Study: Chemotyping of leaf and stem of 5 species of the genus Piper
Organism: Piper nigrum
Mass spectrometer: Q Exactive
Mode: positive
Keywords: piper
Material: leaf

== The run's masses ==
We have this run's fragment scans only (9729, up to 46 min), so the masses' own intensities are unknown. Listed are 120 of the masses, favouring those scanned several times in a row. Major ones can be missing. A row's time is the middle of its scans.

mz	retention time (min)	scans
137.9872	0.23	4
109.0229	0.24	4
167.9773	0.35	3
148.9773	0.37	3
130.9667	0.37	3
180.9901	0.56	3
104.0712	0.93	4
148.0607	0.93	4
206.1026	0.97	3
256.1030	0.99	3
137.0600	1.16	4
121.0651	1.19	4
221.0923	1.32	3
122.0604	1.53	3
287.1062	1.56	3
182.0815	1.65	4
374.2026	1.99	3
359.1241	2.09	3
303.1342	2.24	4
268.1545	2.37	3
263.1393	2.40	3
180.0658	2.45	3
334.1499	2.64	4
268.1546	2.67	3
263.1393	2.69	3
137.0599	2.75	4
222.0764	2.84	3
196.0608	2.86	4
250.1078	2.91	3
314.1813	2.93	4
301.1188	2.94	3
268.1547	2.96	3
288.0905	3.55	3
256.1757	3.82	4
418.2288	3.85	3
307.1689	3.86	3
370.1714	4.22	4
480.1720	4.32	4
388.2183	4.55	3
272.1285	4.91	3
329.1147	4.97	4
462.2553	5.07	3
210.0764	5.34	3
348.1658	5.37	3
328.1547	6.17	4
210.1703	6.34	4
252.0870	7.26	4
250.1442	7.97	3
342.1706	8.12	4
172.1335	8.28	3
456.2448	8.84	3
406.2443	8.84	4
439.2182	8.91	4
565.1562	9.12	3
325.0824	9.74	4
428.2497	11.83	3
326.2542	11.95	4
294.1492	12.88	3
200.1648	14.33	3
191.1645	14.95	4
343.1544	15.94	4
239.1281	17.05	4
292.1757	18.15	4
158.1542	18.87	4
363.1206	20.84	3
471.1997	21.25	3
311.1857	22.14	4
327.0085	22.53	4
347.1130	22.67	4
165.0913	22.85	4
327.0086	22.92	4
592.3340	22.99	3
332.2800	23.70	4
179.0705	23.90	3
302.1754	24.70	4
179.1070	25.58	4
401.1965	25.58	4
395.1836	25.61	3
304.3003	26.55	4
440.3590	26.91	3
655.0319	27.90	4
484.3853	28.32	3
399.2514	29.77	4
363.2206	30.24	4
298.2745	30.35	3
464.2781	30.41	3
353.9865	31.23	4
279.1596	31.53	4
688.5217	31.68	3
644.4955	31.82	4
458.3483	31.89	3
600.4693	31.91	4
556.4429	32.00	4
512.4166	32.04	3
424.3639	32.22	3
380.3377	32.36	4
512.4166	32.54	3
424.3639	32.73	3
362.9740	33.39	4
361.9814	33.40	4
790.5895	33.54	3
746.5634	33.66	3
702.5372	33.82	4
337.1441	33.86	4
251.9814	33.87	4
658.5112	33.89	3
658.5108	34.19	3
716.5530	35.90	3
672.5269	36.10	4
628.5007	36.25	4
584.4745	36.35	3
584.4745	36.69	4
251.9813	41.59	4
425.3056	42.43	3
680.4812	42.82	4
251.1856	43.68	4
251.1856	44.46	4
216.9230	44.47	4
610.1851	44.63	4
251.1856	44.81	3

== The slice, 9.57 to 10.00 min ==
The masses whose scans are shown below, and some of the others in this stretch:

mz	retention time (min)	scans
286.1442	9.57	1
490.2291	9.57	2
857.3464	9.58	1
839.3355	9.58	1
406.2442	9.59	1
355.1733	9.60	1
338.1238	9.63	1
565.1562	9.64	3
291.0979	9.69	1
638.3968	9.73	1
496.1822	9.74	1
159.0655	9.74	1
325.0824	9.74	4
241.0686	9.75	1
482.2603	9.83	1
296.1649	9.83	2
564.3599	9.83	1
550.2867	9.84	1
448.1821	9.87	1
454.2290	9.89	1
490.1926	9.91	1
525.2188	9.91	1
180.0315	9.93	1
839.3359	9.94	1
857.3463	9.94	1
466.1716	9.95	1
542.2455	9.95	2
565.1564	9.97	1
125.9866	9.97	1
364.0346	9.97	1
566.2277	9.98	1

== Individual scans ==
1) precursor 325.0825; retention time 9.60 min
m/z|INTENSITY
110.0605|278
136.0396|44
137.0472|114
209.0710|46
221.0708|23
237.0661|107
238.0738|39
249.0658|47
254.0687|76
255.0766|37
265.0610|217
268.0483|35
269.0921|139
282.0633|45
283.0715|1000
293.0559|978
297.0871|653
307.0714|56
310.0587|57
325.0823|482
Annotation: C17H13N2O5+; most likely C17H12N2O5 as [M+H]+. No structure assigned. (p = 0.75).
Peak formulas, by exact mass: 325.0823 precursor | 307.0714 C17H11N2O4+ loss of H2O | 297.0871 C16H13N2O4+ loss of CO | 293.0559 C16H9N2O4+ loss of CH4O | 283.0715 C15H11N2O4+ loss of C2H2O | 269.0921 C15H13N2O3+ loss of C2O2 | 265.0610 C15H9N2O3+ loss of C2H4O2 | 249.0658 C15H9N2O2+ loss of C2H4O3 | 237.0661 C14H9N2O2+ loss of C3H4O3 | 209.0710 C13H9N2O+ | 137.0472 C7H7NO2+• | 136.0396 C7H6NO2+

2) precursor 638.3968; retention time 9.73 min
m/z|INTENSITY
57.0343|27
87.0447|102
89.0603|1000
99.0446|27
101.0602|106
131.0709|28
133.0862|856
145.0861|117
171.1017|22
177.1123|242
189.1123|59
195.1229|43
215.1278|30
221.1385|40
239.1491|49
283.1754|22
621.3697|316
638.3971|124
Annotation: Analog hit: HO-PEG13-OH | OCCOCCOCCOCCOCCOCCOCCOCCOCCOCCOCCOCCOCCO | [M+NH4]+ | delta +30.0106 | +CH2O. That gives C27H56O15 ([M+NH4]+). The link is tentative.
Peak formulas, by exact mass: 638.3971 precursor | 221.1385 C10H21O5+ | 177.1123 C8H17O4+ | 133.0862 C6H13O3+ | 89.0603 C4H9O2+ | 87.0447 C4H7O2+

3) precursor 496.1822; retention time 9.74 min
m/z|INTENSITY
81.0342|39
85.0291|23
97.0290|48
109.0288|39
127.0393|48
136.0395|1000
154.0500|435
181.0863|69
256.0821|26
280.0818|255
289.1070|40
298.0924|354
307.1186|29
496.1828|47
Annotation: Composition C23H30NO11+; not identified further. (p = 0.96).
Peak formulas, by exact mass: 496.1828 precursor | 298.0924 C13H16NO7+ | 289.1070 C16H17O5+ | 280.0818 C13H14NO6+ | 181.0863 C10H13O3+ | 154.0500 C7H8NO3+ | 136.0395 C7H6NO2+ | 127.0393 C6H7O3+ | 97.0290 C5H5O2+

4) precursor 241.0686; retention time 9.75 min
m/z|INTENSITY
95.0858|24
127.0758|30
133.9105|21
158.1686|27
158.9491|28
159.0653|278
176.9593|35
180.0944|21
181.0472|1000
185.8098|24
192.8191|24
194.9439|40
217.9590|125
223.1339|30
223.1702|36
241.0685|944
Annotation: Likely triacetin, CC(=O)OCC(COC(C)=O)OC(C)=O (C9H14O6, [M+Na]+). (p = 0.84). Class: Glycerolipids. This scan alone may not settle the call.
Candidates for C9H14O6 [M+Na]+, with the chance of each: triacetin, CC(=O)OCC(COC(C)=O)OC(C)=O, p=84% | something else, p=16%
Peak formulas, by exact mass: 241.0685 precursor | 181.0472 C7H10NaO4+ loss of C2H4O2 | 159.0653 C7H11O4+ loss of C2H3NaO2

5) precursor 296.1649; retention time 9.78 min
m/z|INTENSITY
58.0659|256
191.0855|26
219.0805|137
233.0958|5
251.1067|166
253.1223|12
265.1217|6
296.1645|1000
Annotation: C19H22NO2+; most likely C19H22NO2 as [M]+. No structure assigned. (p = 0.98). Class: Aporphines.
Candidates for C19H22NO2 [M]+, with the chance of each: COc1ccc2c(c1O)-c1cccc3c1C(C2)[N+](C)(C)CC3, p=14% | COc1cc2c3c(c1O)-c1ccccc1CC3[N+](C)(C)CC2 (in silico), p=12% | Annonamine, COc1c(O)cc2c3c1-c1ccccc1CC3[N+](C)(C)CC2, p=8% | something else, p=66%
Peak formulas, by exact mass: 296.1645 precursor | 253.1223 C17H17O2+ loss of C2H5N | 251.1067 C17H15O2+ loss of C2H7N | 219.0805 C16H11O+ | 191.0855 C15H11+ | 58.0659 C3H8N+

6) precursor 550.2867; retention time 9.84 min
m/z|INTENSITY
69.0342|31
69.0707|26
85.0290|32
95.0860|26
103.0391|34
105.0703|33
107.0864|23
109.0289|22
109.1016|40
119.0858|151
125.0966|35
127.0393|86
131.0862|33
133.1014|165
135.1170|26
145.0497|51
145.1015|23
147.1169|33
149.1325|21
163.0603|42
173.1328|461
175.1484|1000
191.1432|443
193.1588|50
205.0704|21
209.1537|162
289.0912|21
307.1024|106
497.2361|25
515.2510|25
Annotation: C25H44NO12+; most likely C25H40O12 as [M+NH4]+. No structure assigned. (p = 0.98).
Peak formulas, by exact mass: 307.1024 C12H19O9+ | 209.1537 C13H21O2+ | 193.1588 C13H21O+ | 191.1432 C13H19O+ | 175.1484 C13H19+ | 173.1328 C13H17+ | 163.0603 C6H11O5+ | 145.0497 C6H9O4+ | 133.1014 C10H13+ | 127.0393 C6H7O3+ | 119.0858 C9H11+

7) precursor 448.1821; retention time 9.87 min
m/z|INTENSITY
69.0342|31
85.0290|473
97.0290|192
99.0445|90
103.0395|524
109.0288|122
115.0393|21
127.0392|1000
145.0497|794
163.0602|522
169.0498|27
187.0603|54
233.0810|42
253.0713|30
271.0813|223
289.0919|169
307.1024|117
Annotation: C19H30NO11+; most likely C19H26O11 as [M+NH4]+. No structure assigned. (p = 1.00).
Candidates for C19H26O11 [M+NH4]+, with the chance of each: COc1ccc(OC2OC(COC(=O)CC(C)(O)CC(=O)O)C(O)C(O)C2O)cc1 (in silico), p=11% | something else, p=89%
Peak formulas, by exact mass: 307.1024 C12H19O9+ | 289.0919 C12H17O8+ | 271.0813 C12H15O7+ | 233.0810 C13H13O4+ | 187.0603 C8H11O5+ | 163.0602 C6H11O5+ | 145.0497 C6H9O4+ | 127.0392 C6H7O3+ | 109.0288 C6H5O2+ | 103.0395 C4H7O3+ | 99.0445 C5H7O2+ | 97.0290 C5H5O2+ | 85.0290 C4H5O2+

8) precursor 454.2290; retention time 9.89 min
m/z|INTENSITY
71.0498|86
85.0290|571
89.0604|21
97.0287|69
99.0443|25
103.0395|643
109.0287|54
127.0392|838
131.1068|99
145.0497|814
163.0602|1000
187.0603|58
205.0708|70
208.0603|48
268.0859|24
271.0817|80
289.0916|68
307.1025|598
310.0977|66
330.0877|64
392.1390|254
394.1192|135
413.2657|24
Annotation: C19H36NO11+; most likely C19H32O11 as [M+NH4]+. No structure assigned. (p = 0.98).
Peak formulas, by exact mass: 307.1025 C12H19O9+ | 208.0603 C10H10NO4+ | 205.0708 C8H13O6+ | 187.0603 C8H11O5+ | 163.0602 C6H11O5+ | 145.0497 C6H9O4+ | 131.1068 C7H15O2+ | 127.0392 C6H7O3+ | 109.0287 C6H5O2+ | 103.0395 C4H7O3+ | 97.0287 C5H5O2+ | 85.0290 C4H5O2+ | 71.0498 C4H7O+

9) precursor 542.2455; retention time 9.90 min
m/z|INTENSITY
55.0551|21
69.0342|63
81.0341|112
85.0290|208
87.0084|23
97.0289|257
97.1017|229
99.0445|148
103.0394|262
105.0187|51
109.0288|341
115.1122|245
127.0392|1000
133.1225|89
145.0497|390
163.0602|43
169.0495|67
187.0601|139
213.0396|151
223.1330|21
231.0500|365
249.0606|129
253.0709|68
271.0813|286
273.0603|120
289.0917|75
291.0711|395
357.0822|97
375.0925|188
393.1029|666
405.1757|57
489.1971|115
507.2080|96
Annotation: C22H40NO14+; most likely C22H36O14 as [M+NH4]+. No structure assigned. (p = 0.99).
Peak formulas, by exact mass: 507.2080 C22H35O13+ loss of H2O + NH3 | 489.1971 C22H33O12+ loss of 2 H2O + NH3 | 405.1757 C18H29O10+ | 291.0711 C11H15O9+ | 289.0917 C12H17O8+ | 273.0603 C11H13O8+ | 271.0813 C12H15O7+ | 253.0709 C12H13O6+ | 249.0606 C9H13O8+ | 231.0500 C9H11O7+ | 213.0396 C9H9O6+ | 187.0601 C8H11O5+ | 169.0495 C8H9O4+ | 163.0602 C6H11O5+ | 145.0497 C6H9O4+ | 133.1225 C7H17O2+ | 127.0392 C6H7O3+ | 115.1122 C7H15O+ | 109.0288 C6H5O2+ | 105.0187 C3H5O4+ | 103.0394 C4H7O3+ | 99.0445 C5H7O2+ | 97.1017 C7H13+ | 97.0289 C5H5O2+ | 85.0290 C4H5O2+ | 81.0341 C5H5O+ | 69.0342 C4H5O+

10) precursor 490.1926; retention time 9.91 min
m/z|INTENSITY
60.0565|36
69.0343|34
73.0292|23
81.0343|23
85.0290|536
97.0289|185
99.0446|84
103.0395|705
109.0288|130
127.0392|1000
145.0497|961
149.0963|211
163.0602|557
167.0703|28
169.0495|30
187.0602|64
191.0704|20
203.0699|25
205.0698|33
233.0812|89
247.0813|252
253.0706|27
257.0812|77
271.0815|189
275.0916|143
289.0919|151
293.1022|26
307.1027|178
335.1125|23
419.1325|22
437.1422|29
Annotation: C21H32NO12+; most likely C21H28O12 as [M+NH4]+. No structure assigned. (p = 0.99).
Peak formulas, by exact mass: 307.1027 C12H19O9+ | 289.0919 C12H17O8+ | 271.0815 C12H15O7+ | 257.0812 C15H13O4+ | 247.0813 C10H15O7+ | 233.0812 C13H13O4+ | 187.0602 C8H11O5+ | 163.0602 C6H11O5+ | 149.0963 C10H13O+ | 145.0497 C6H9O4+ | 127.0392 C6H7O3+ | 109.0288 C6H5O2+ | 103.0395 C4H7O3+ | 99.0446 C5H7O2+ | 97.0289 C5H5O2+ | 85.0290 C4H5O2+

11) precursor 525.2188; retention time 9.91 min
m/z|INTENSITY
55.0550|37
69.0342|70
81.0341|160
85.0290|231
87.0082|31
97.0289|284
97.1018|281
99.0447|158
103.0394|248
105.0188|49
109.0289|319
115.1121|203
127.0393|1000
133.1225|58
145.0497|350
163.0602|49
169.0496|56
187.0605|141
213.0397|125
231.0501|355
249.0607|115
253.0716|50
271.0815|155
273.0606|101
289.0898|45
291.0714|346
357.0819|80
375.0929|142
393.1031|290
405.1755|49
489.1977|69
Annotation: Appears at about the same time as scan 9, and together they fit one molecule, C22H36O14, as [M+NH4]+ there and [M+H]+ here. The ion is then C22H37O14+.
Peak formulas, by exact mass: 489.1977 C22H33O12+ loss of 2 H2O | 405.1755 C18H29O10+ | 393.1031 C15H21O12+ | 291.0714 C11H15O9+ | 273.0606 C11H13O8+ | 271.0815 C12H15O7+ | 253.0716 C12H13O6+ | 249.0607 C9H13O8+ | 231.0501 C9H11O7+ | 213.0397 C9H9O6+ | 187.0605 C8H11O5+ | 169.0496 C8H9O4+ | 163.0602 C6H11O5+ | 145.0497 C6H9O4+ | 133.1225 C7H17O2+ | 127.0393 C6H7O3+ | 115.1121 C7H15O+ | 109.0289 C6H5O2+ | 105.0188 C3H5O4+ | 103.0394 C4H7O3+ | 99.0447 C5H7O2+ | 97.1018 C7H13+ | 97.0289 C5H5O2+ | 85.0290 C4H5O2+ | 81.0341 C5H5O+ | 69.0342 C4H5O+

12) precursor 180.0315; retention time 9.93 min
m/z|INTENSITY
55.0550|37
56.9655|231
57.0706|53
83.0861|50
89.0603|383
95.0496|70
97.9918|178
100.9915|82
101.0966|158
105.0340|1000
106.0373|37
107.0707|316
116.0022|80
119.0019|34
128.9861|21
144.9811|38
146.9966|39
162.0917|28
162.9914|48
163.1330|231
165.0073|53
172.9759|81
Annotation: Low-mass fragments fit 89.0603 C4H9O2+. Often a marker: 89.0603 (polyethylene glycol unit); isomers are possible.

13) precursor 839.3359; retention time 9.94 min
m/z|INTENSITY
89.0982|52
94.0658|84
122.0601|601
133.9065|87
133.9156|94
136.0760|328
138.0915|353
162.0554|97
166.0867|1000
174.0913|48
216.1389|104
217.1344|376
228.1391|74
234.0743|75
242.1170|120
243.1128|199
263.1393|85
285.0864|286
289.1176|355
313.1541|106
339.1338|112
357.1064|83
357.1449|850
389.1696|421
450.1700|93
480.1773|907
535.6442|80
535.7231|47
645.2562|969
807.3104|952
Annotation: C41H51N4O15+; most likely C41H50N4O15 as [M+H]+. No structure assigned. (p = 0.94).
Candidates for C41H50N4O15 [M+H]+, with the chance of each: Ep-PxB-2, COC(=O)C1C(=O)c2c([nH]c(Cc3[nH]c(C=O)c(C)c3CCOC3OC(CO)C(O)C(O)C3O)c2C)C1c1[nH]c(C=C2NC(=O)C(C(O)CO)=C2C)c(C)c1CCC(=O)O, p=11% | something else, p=89%
Peak formulas, by exact mass: 807.3104 C40H47N4O14+ loss of CH4O | 480.1773 C25H26N3O7+ | 389.1696 C17H27NO9+• | 357.1449 C19H21N2O5+ | 339.1338 C19H19N2O4+ | 263.1393 C14H19N2O3+ | 243.1128 C14H15N2O2+ | 242.1170 C13H14N4O+• | 228.1391 C15H18NO+ | 217.1344 C13H17N2O+ | 216.1389 C14H18NO+ | 174.0913 C11H12NO+ | 166.0867 C9H12NO2+ | 162.0554 C9H8NO2+ | 138.0915 C8H12NO+ | 136.0760 C8H10NO+ | 122.0601 C7H8NO+ | 94.0658 C6H8N+

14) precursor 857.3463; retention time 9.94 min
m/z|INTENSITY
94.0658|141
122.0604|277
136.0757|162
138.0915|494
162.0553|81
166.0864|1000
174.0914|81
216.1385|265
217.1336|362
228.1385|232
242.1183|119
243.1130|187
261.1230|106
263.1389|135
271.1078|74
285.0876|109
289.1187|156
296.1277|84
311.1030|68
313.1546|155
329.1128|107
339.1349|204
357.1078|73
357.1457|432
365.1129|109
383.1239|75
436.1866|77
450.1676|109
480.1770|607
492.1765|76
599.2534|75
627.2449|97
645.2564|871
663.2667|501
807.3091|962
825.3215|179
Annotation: Ion formula probably C41H53N4O16+. This ion alone may not settle the call. (p = 0.86).
Peak formulas, by exact mass: 825.3215 C40H49N4O15+ loss of CH4O | 807.3091 C40H47N4O14+ | 627.2449 C33H39O12+ | 492.1765 C26H26N3O7+ | 480.1770 C25H26N3O7+ | 450.1676 C24H24N3O6+ | 436.1866 C24H26N3O5+ | 383.1239 C20H19N2O6+ | 365.1129 C20H17N2O5+ | 357.1457 C19H21N2O5+ | 357.1078 C18H17N2O6+ | 339.1349 C19H19N2O4+ | 313.1546 C18H21N2O3+ | 311.1030 C17H15N2O4+ | 289.1187 C15H17N2O4+ | 285.0876 C15H13N2O4+ | 271.1078 C15H15N2O3+ | 263.1389 C14H19N2O3+ | 261.1230 C14H17N2O3+ | 243.1130 C14H15N2O2+ | 242.1183 C15H16NO2+ | 228.1385 C15H18NO+ | 217.1336 C13H17N2O+ | 216.1385 C14H18NO+ | 174.0914 C11H12NO+ | 166.0864 C9H12NO2+ | 162.0553 C9H8NO2+ | 138.0915 C8H12NO+ | 136.0757 C8H10NO+ | 122.0604 C7H8NO+ | 94.0658 C6H8N+

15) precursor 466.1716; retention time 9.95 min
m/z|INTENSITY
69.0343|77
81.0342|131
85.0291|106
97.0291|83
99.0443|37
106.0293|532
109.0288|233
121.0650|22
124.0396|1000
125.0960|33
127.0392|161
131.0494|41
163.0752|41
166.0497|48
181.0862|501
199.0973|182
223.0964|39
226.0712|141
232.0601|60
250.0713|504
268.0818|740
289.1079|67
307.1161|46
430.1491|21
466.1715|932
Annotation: Ion formula probably C22H28NO10+. (p = 0.81).
Peak formulas, by exact mass: 466.1715 precursor | 289.1079 C16H17O5+ | 268.0818 C12H14NO6+ | 250.0713 C12H12NO5+ | 232.0601 C12H10NO4+ | 226.0712 C10H12NO5+ | 199.0973 C10H15O4+ | 181.0862 C10H13O3+ | 166.0497 C8H8NO3+ | 163.0752 C10H11O2+ | 131.0494 C9H7O+ | 127.0392 C6H7O3+ | 124.0396 C6H6NO2+ | 109.0288 C6H5O2+ | 106.0293 C6H4NO+ | 97.0291 C5H5O2+ | 85.0291 C4H5O2+ | 81.0342 C5H5O+ | 69.0343 C4H5O+

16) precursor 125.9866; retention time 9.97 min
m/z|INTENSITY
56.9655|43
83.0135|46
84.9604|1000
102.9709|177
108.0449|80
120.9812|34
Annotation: Probably not a sample metabolite as such: calcium adduct ion, CaC3H4NO2+. (p = 0.65)

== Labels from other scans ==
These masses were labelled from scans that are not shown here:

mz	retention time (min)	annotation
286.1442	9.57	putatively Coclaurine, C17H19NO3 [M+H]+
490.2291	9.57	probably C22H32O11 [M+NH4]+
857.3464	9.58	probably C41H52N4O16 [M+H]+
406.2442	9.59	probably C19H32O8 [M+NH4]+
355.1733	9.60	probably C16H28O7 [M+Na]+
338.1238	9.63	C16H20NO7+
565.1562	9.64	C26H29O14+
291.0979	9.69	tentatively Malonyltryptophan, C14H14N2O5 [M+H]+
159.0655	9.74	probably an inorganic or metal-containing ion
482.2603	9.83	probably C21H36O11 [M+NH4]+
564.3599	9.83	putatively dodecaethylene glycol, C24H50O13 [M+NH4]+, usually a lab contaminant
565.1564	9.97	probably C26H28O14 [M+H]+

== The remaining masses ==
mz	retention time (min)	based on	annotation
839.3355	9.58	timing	probably [M+H-H2O]+ of the molecule that gives 857.3464 (C41H52N4O16)
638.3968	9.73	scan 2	probably C27H56O15 [M+NH4]+, in a PEG-type series, so probably a contaminant
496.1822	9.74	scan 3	C23H30NO11+
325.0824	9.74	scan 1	probably C17H12N2O5 [M+H]+
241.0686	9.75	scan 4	likely triacetin, C9H14O6 [M+Na]+
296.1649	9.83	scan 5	probably C19H22NO2 [M]+
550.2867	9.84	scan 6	probably C25H40O12 [M+NH4]+
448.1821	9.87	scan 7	probably C19H26O11 [M+NH4]+
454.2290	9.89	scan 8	probably C19H32O11 [M+NH4]+
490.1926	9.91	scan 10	probably C21H28O12 [M+NH4]+
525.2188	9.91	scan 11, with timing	probably [M+H]+ of the molecule that gives 542.2455 (C22H36O14)
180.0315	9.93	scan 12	unlabelled
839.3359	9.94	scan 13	probably C41H50N4O15 [M+H]+
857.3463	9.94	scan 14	tentatively C41H53N4O16+
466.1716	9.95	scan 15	tentatively C22H28NO10+
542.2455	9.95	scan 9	probably C22H36O14 [M+NH4]+
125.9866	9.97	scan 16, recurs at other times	probably a calcium adduct ion (perhaps background, or a peak's tail)
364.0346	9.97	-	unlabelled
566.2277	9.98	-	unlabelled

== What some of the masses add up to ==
- At 9.58 min, 2 masses probably come from one molecule, C41H52N4O16: 857.3464 [M+H]+ and 839.3355 [M+H-H2O]+.
- At 9.95 min, 2 masses probably come from one molecule, C22H36O14: 542.2455 [M+NH4]+ and 525.2188 [M+H]+.